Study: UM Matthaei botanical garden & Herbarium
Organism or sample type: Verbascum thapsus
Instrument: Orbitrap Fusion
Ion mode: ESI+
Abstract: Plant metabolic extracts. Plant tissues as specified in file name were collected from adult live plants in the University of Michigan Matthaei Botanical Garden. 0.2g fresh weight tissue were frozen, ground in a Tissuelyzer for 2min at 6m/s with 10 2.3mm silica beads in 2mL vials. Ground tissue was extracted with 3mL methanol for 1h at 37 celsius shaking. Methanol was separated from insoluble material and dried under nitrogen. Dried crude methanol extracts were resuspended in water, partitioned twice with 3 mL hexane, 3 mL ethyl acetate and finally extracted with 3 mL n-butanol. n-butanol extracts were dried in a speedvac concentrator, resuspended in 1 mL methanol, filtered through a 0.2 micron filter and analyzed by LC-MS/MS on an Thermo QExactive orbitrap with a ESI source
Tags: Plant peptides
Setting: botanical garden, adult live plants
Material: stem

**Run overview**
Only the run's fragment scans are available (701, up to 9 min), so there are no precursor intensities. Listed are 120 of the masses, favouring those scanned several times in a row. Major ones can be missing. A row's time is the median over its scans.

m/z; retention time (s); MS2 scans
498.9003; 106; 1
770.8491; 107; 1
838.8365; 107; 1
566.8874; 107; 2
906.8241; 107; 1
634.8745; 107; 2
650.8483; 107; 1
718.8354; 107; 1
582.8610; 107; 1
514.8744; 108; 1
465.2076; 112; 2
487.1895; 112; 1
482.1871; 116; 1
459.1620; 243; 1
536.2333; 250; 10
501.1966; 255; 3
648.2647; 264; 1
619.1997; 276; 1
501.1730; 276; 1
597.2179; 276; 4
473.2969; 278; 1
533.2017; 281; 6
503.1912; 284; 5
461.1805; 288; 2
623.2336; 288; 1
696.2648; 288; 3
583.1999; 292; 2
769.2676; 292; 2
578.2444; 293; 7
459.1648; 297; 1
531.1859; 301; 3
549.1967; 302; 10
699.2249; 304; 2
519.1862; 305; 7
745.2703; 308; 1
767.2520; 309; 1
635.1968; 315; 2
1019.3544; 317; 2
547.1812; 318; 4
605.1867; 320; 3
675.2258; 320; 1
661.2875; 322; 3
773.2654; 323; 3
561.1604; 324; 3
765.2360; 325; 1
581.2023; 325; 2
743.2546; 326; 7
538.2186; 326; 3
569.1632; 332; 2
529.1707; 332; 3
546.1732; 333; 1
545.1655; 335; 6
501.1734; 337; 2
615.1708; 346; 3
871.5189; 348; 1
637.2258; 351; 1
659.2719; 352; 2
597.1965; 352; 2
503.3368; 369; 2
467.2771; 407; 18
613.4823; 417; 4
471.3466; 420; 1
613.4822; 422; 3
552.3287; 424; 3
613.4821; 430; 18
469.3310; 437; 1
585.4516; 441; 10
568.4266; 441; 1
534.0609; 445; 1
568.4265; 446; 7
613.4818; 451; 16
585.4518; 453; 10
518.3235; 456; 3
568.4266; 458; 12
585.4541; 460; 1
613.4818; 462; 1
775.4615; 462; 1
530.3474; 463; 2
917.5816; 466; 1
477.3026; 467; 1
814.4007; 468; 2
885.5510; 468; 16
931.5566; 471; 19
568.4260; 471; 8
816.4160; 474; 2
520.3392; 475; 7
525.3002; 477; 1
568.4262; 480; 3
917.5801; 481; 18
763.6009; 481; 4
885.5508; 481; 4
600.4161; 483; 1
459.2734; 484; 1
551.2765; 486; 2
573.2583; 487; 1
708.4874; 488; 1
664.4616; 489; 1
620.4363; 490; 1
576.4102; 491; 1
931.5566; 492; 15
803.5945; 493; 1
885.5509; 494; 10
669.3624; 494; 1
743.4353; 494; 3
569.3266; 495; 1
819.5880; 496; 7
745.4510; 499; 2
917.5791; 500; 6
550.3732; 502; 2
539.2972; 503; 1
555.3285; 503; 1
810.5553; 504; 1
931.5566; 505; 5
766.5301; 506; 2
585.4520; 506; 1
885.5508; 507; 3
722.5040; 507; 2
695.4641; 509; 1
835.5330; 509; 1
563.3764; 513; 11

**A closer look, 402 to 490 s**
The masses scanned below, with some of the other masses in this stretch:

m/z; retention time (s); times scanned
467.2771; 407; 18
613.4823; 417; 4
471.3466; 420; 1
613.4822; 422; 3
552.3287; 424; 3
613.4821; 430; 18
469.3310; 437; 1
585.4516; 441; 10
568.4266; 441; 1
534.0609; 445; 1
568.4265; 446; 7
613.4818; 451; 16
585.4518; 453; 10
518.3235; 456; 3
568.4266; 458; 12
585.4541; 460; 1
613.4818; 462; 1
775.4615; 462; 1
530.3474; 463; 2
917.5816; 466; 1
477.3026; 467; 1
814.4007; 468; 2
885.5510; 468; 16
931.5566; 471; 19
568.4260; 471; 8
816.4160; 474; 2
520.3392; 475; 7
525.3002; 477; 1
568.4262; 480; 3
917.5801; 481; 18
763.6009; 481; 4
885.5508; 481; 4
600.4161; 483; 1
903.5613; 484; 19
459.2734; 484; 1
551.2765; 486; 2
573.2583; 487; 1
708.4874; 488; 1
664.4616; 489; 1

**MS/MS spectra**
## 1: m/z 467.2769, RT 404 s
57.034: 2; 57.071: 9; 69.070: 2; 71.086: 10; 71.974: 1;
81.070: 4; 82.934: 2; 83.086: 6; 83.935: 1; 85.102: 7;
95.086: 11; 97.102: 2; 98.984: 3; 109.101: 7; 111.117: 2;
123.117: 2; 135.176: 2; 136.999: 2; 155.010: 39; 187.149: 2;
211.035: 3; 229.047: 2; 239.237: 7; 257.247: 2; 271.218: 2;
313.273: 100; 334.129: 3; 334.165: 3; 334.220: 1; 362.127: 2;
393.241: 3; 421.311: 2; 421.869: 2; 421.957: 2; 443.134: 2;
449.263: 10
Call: Ion formula probably C22H44O8P+. Estimated probability 0.68.
Fragment ions:
57.071: C4H9+
71.086: C5H11+
83.086: C6H11+
85.102: C6H13+
95.086: C7H11+
109.101: C8H13+
155.010: C3H8O5P+
239.237: C16H31O+
313.273: C19H37O3+

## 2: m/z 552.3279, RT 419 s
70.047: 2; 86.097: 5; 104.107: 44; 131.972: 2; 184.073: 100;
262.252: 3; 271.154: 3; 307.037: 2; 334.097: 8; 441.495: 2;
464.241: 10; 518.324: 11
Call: Tentatively the lipid LPC 18:2;O2 (C26H50NO9P, [M+H]+). Estimated probability 0.88.
Fragment ions:
86.097: C5H12N+
104.107: C5H14NO+
184.073: C5H15NO4P+
464.241: C21H39NO8P+ loss of C5H12O

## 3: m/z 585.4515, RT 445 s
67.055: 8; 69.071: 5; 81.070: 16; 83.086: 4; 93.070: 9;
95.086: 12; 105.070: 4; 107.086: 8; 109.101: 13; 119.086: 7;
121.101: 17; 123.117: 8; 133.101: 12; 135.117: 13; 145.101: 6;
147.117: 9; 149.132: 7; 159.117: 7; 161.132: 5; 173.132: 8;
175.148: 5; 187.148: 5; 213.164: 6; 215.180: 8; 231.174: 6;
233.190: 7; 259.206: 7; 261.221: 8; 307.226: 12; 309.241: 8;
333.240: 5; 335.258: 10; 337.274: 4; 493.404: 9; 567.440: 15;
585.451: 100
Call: Ion formula probably C37H61O5+.
Fragment ions:
67.055: C5H7+
69.071: C5H9+
81.070: C6H9+
83.086: C6H11+
93.070: C7H9+
95.086: C7H11+
105.070: C8H9+
107.086: C8H11+
109.101: C8H13+
119.086: C9H11+
121.101: C9H13+
123.117: C9H15+
133.101: C10H13+
135.117: C10H15+
145.101: C11H13+
147.117: C11H15+
149.132: C11H17+
159.117: C12H15+
161.132: C12H17+
173.132: C13H17+
175.148: C13H19+
187.148: C14H19+
213.164: C16H21+
215.180: C16H23+
231.174: C16H23O+
233.190: C16H25O+
259.206: C18H27O+
261.221: C18H29O+
307.226: C19H31O3+
309.241: C19H33O3+
335.258: C21H35O3+
337.274: C21H37O3+
493.404: C34H53O2+ loss of C3H8O3
567.440: C37H59O4+ loss of H2O
585.451: precursor

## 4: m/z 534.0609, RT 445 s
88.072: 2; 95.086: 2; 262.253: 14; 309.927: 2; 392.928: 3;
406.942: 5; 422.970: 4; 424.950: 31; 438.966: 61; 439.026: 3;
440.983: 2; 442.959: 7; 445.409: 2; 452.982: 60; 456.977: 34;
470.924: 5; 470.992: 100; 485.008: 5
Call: Likely inorganic or metal-containing ion. Estimated probability 0.80.

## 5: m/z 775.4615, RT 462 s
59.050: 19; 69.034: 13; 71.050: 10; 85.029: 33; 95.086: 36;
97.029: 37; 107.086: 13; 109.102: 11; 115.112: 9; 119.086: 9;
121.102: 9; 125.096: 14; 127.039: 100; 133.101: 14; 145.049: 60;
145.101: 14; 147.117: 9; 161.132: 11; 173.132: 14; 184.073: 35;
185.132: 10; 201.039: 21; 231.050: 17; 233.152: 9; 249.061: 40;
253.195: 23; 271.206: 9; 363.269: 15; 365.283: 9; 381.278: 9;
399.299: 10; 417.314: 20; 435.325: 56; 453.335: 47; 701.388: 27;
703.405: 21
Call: Small ions: 173.132 C13H17+, 161.132 C12H17+, 147.117 C11H15+, 145.101 C11H13+, 133.101 C10H13+, 121.102 C9H13+, 119.086 C9H11+, 115.112 C7H15O+, 109.102 C8H13+, 107.086 C8H11+, 97.029 C5H5O2+, 95.086 C7H11+, 85.029 C4H5O2+, 71.050 C4H7O+, 69.034 C4H5O+, 59.050 C3H7O+.

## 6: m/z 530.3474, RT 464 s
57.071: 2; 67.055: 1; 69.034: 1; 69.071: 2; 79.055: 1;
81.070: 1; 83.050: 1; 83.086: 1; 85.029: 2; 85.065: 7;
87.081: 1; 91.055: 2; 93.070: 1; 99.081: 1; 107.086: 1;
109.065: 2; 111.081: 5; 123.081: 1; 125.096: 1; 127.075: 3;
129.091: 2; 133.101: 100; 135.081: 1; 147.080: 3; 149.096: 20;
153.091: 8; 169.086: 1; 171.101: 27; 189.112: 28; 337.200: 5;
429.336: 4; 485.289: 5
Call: Ion C31H48NO6+, likely [M+NH4]+ of C31H44O6; structure open. Estimated probability 0.89. Likely class: Benzene and substituted derivatives.
Fragment ions:
85.065: C5H9O+
111.081: C7H11O+
133.101: C10H13+
149.096: C10H13O+
153.091: C9H13O2+
171.101: C9H15O3+
189.112: C9H17O4+
337.200: C19H29O5+
485.289: C29H41O6+ loss of C2H7N

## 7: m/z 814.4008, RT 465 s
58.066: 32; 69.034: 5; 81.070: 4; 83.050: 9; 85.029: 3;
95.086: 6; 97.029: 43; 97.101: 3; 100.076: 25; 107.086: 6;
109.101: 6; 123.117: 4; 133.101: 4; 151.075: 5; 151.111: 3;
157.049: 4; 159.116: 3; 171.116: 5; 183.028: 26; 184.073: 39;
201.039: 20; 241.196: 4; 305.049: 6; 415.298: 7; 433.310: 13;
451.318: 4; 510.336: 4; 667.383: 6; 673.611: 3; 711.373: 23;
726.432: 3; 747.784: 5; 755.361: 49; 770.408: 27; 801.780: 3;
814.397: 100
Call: Small ions: 171.116 C13H15+, 159.116 C12H15+, 133.101 C10H13+, 123.117 C9H15+, 109.101 C8H13+, 107.086 C8H11+, 100.076 C5H10NO+, 97.101 C7H13+, 97.029 C5H5O2+, 95.086 C7H11+, 85.029 C4H5O2+, 83.050 C5H7O+, 81.070 C6H9+, 69.034 C4H5O+, 58.066 C3H8N+.

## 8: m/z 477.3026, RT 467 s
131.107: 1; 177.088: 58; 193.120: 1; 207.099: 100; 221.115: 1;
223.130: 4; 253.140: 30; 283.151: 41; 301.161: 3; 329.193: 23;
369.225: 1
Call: No annotation.

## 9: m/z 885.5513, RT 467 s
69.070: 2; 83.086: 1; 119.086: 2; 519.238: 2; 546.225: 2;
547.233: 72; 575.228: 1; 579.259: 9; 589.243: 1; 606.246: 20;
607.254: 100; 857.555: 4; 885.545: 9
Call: Tentatively Pheophytin-b, C=Cc1c(C)c2cc3nc(c4c5[nH]c(cc6nc(cc1[nH]2)C(C=O)=C6CC)c(C)c5C(=O)C4C(=O)OC)C(CCC(=O)OCC=C(C)CCCC(C)CCCC(C)CCCC(C)C)C3C or a related isomer (C55H72N4O6, [M+H]+). Estimated probability 0.67. Likely class: Tetrapyrroles and derivatives.
Fragment ions:
547.233: C33H31N4O4+
579.259: C34H35N4O5+
606.246: C35H34N4O6+•
607.254: C35H35N4O6+
885.545: precursor

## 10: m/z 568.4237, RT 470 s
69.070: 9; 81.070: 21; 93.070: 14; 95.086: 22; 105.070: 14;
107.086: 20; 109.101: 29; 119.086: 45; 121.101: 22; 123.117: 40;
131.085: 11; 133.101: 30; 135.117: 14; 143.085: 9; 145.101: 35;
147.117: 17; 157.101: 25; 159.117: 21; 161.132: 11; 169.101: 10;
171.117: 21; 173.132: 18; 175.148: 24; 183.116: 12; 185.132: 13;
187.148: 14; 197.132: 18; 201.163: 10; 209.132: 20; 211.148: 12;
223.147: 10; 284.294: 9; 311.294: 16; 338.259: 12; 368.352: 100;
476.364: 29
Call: Candidate ion formulas, none certain: C32H58NO7+ 0.17. Small ions: 173.132 C13H17+, 171.117 C13H15+, 169.101 C13H13+, 161.132 C12H17+, 159.117 C12H15+, 157.101 C12H13+, 147.117 C11H15+, 145.101 C11H13+, 143.085 C11H11+, 135.117 C10H15+, 133.101 C10H13+, 131.085 C10H11+, 123.117 C9H15+, 121.101 C9H13+, 119.086 C9H11+, 109.101 C8H13+, 107.086 C8H11+, 105.070 C8H9+, 95.086 C7H11+, 93.070 C7H9+, 81.070 C6H9+, 69.070 C5H9+.

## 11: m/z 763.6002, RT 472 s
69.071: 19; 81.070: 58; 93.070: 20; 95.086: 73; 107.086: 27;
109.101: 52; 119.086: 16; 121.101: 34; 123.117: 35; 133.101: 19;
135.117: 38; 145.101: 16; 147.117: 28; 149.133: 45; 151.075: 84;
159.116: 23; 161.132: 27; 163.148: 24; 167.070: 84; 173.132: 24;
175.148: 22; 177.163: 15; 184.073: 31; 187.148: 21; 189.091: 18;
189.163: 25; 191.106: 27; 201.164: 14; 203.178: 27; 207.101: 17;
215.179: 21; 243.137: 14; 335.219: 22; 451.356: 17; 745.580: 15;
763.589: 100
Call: Small ions: 173.132 C13H17+, 163.148 C12H19+, 161.132 C12H17+, 159.116 C12H15+, 149.133 C11H17+, 147.117 C11H15+, 145.101 C11H13+, 135.117 C10H15+, 133.101 C10H13+, 123.117 C9H15+, 121.101 C9H13+, 119.086 C9H11+, 109.101 C8H13+, 107.086 C8H11+, 95.086 C7H11+, 93.070 C7H9+, 81.070 C6H9+, 69.071 C5H9+.

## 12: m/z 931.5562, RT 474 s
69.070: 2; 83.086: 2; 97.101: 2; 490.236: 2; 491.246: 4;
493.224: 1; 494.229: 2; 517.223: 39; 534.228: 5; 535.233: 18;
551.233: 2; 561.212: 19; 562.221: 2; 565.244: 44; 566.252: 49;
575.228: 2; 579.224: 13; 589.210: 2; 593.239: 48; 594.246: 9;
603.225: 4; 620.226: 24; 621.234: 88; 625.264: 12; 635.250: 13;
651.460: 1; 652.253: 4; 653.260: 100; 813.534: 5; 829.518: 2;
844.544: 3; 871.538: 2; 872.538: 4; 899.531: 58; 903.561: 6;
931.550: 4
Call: Ion formula probably C56H75N4O8+. Estimated probability 0.54.
Possible structures for C56H74N4O8 [M+H]+ (probability):
C=CC1=C(C)C2=NC1=CC1=NC(=C(CC)C1=CO)C=C1N=C3C(=C1C)C(=O)OC(OC)(C(=O)OC)C3=C1NC(=C2)C(C)C1CCC(=O)OCC=C(C)CCCC(C)CCCC(C)CCCC(C)C: 0.16
C=CC1=C(C)C2=NC1=CC1=NC(=C(CC)C1=CO)C=C1N=C(C(C(=O)OC)=C1C)C(C(=O)C(=O)OC)=C1NC(=C2)C(C)C1CCC(=O)OCC=C(C)CCCC(C)CCCC(C)CCCC(C)C: 0.13
other: 0.71
Fragment ions:
534.228: C34H32NO5+
561.212: C33H29N4O5+
565.244: C33H33N4O5+
579.224: C33H31N4O6+
593.239: C34H33N4O6+
603.225: C35H31N4O6+
620.226: C37H34NO8+
621.234: C35H33N4O7+
625.264: C35H37N4O7+
635.250: C36H35N4O7+
653.260: C36H37N4O8+
899.531: C55H71N4O7+ loss of CH4O
903.561: C55H75N4O7+ loss of CO
931.550: precursor

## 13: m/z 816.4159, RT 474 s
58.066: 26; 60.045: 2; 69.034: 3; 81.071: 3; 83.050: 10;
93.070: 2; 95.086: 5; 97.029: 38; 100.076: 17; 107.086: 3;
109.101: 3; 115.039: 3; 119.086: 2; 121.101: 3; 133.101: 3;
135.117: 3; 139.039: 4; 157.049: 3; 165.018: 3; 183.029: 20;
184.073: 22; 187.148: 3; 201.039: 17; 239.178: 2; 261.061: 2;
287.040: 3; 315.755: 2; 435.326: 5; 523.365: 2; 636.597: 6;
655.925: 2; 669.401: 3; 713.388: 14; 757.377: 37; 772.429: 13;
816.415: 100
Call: Precursor loses CO2 to 772.429. Small ions: 135.117 C10H15+, 133.101 C10H13+, 121.101 C9H13+, 119.086 C9H11+, 115.039 C5H7O3+, 109.101 C8H13+, 107.086 C8H11+, 100.076 C5H10NO+, 97.029 C5H5O2+, 95.086 C7H11+, 93.070 C7H9+, 83.050 C5H7O+, 81.071 C6H9+, 69.034 C4H5O+, 60.045 C2H6NO+, 58.066 C3H8N+.

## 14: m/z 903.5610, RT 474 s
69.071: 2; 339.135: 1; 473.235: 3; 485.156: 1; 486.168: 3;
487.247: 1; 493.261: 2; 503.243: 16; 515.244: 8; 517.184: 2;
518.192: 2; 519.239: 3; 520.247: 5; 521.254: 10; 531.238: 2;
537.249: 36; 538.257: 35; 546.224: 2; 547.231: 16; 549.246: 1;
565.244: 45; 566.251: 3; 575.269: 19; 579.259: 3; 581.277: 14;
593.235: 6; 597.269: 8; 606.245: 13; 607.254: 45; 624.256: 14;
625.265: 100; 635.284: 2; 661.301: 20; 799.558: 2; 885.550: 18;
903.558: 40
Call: Tentatively C=Cc1c(C)c2cc3nc(c4c5nc(cc6[nH]c(cc1[nH]2)c(C)c6CC)C(C)=C5C(=O)OC4(O)C(=O)OC)C(CCC(=O)OCC=C(C)CCCC(C)CCCC(C)CCCC(C)C)C3C or a related isomer (C55H74N4O7, [M+H]+). Estimated probability 0.61. Likely class: Tetrapyrroles and derivatives.
Fragment ions:
537.249: C32H33N4O4+
547.231: C30H33N3O7+•
565.244: C33H33N4O5+
575.269: C35H35N4O4+
581.277: C34H37N4O5+
597.269: C34H37N4O6+
606.245: C35H34N4O6+•
607.254: C35H35N4O6+
624.256: C35H36N4O7+•
625.265: C35H37N4O7+
661.301: C39H41N4O6+
885.550: C55H73N4O6+ loss of H2O
903.558: precursor

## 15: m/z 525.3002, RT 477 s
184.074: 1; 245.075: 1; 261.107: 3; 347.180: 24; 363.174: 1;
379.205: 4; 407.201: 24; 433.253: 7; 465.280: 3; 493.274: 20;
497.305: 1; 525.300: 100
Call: Candidate ion formulas, none certain: C27H45N2O6S+ 0.34. Precursor loses CH4O to 493.274, C2H4O2 to 465.280.

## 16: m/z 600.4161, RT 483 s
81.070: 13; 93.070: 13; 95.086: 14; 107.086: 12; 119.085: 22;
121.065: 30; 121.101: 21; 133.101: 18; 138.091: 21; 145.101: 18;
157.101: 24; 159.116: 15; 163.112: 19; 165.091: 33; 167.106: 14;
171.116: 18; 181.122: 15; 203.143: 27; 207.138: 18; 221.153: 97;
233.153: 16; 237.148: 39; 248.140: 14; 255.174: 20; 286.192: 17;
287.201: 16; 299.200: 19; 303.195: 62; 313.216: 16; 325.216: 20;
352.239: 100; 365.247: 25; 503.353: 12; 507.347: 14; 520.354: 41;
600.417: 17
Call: Small ions: 163.112 C11H15O+, 159.116 C12H15+, 157.101 C12H13+, 145.101 C11H13+, 133.101 C10H13+, 121.101 C9H13+, 121.065 C8H9O+, 119.085 C9H11+, 107.086 C8H11+, 95.086 C7H11+, 93.070 C7H9+, 81.070 C6H9+.

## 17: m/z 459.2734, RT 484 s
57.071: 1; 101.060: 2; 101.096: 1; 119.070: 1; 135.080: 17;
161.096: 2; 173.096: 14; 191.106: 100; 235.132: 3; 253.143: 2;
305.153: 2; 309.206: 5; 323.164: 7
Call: [M+H]+ of C27H38O6, probably CCCCOCCOCC(O)COc1ccc(C(C)(C)c2ccc(OCC3CO3)cc2)cc1. Estimated probability 0.71. Likely class: Benzene and substituted derivatives.
Possible structures for C27H38O6 [M+H]+ (probability):
CCCCOCCOCC(O)COc1ccc(C(C)(C)c2ccc(OCC3CO3)cc2)cc1: 0.71
other: 0.29
Fragment ions:
135.080: C9H11O+
173.096: C12H13O+
191.106: C12H15O2+ (piece *C(C)(C)c1ccc(OCC2CO2)cc1)
309.206: C18H29O4+ (piece *C(C)(C)c1ccc(OCC(O)COCCOCCCC)cc1)

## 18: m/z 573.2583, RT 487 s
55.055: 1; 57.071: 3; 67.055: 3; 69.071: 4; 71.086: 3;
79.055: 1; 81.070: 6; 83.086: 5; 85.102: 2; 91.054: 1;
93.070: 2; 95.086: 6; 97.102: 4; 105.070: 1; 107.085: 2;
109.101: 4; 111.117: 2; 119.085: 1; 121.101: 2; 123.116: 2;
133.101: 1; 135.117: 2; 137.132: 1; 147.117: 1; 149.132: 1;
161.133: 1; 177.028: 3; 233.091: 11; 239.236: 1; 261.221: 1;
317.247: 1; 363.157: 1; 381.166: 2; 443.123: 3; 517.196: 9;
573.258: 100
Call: Ion C29H43NaO8P+, likely [M+Na]+ of C29H43O8P; structure open. This ion alone may not settle the call. Estimated probability 0.85.
Fragment ions:
55.055: C4H7+
57.071: C4H9+
67.055: C5H7+
69.071: C5H9+
71.086: C5H11+
79.055: C6H7+
81.070: C6H9+
83.086: C6H11+
85.102: C6H13+
91.054: C7H7+
93.070: C7H9+
95.086: C7H11+
97.102: C7H13+
105.070: C8H9+
107.085: C8H11+
109.101: C8H13+
111.117: C8H15+
119.085: C9H11+
121.101: C9H13+
123.116: C9H15+
133.101: C10H13+
135.117: C10H15+
137.132: C10H17+
147.117: C11H15+
149.132: C11H17+
161.133: C12H17+
177.028: C4H11NaO4P+
233.091: C8H19NaO4P+
239.236: C16H31O+
261.221: C18H29O+
443.123: C21H25NaO7P+
517.196: C25H35NaO8P+ loss of C4H8
573.258: precursor

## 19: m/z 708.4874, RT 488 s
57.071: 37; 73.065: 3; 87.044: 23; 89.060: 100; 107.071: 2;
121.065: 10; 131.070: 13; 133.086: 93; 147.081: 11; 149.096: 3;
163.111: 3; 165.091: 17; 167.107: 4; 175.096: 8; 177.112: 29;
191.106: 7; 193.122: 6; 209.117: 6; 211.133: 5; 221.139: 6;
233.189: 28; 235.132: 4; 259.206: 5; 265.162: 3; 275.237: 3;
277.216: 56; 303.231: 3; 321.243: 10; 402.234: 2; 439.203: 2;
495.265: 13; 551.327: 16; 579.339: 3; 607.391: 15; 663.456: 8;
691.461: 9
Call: Tentatively Octoxynol-11, CC(C)(C)CC(C)(C)c1ccc(OCCOCCOCCOCCOCCOCCOCCOCCOCCOCCOCCO)cc1 (C36H66O12, [M+NH4]+). Estimated probability 0.56.
Possible structures for C36H66O12 [M+NH4]+ (probability):
Octoxynol-11, CC(C)(C)CC(C)(C)c1ccc(OCCOCCOCCOCCOCCOCCOCCOCCOCCOCCOCCO)cc1: 0.56
CCCCCCCCc1ccc(OCCOCCOCCOCCOCCOCCOCCOCCOCCOCCOCCO)cc1: 0.08
other: 0.36
Fragment ions:
57.071: C4H9+
87.044: C4H7O2+
89.060: C4H9O2+
121.065: C8H9O+
131.070: C6H11O3+
133.086: C6H13O3+
147.081: C10H11O+
165.091: C10H13O2+
175.096: C8H15O4+
177.112: C8H17O4+
191.106: C12H15O2+
193.122: C12H17O2+
209.117: C12H17O3+
211.133: C12H19O3+
221.139: C10H21O5+
233.189: C16H25O+
259.206: C18H27O+
277.216: C18H29O2+
321.243: C20H33O3+
691.461: C36H67O12+ loss of NH3

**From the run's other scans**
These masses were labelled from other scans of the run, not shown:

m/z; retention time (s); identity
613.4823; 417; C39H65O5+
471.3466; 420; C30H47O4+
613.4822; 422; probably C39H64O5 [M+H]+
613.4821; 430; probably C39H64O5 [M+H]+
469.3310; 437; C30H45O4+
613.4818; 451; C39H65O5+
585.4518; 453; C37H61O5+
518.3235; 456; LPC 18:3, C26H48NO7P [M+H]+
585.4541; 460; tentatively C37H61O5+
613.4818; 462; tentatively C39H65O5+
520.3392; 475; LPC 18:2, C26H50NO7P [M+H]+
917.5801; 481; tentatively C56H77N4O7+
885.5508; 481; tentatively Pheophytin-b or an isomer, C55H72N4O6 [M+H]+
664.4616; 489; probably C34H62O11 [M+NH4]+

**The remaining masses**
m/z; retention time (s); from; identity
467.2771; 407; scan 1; tentatively C22H44O8P+
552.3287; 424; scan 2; tentatively LPC 18:2;O2, C26H50NO9P [M+H]+
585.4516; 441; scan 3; tentatively C37H61O5+
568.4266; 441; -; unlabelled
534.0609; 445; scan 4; probably an inorganic or metal-containing ion
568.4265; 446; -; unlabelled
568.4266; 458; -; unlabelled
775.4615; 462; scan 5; unlabelled
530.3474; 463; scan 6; probably C31H44O6 [M+NH4]+
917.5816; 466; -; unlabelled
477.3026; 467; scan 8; unlabelled
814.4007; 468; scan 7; unlabelled
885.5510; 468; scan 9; tentatively Pheophytin-b or an isomer, C55H72N4O6 [M+H]+
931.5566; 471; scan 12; tentatively C56H75N4O8+
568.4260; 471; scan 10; unlabelled
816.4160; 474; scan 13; unlabelled
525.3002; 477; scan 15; unlabelled
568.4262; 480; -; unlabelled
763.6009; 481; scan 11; unlabelled
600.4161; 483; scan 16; unlabelled
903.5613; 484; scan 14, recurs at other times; tentatively C=Cc1c(C)c2cc3nc(c4c5nc(cc6[nH]c(cc1[nH]2)c(C)c6CC)C(C)=C5C(=O)OC4(O)C(=O)OC)C(CCC(=O)OCC=C(C)CCCC(C)CCCC(C)CCCC(C)C)C3C or an isomer, C55H74N4O7 [M+H]+ (perhaps background, or a peak's tail)
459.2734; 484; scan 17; likely CCCCOCCOCC(O)COc1ccc(C(C)(C)c2ccc(OCC3CO3)cc2)cc1, C27H38O6 [M+H]+, usually a lab contaminant
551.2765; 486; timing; probably [M+H]+ of the molecule that gives 573.2583 (C29H43O8P)
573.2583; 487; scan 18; probably C29H43O8P [M+Na]+
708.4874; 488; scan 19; tentatively Octoxynol-11, C36H66O12 [M+NH4]+, usually a lab contaminant

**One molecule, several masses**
- At 487 s, 2 masses probably come from one molecule, C29H43O8P: 573.2583 [M+Na]+ and 551.2765 [M+H]+.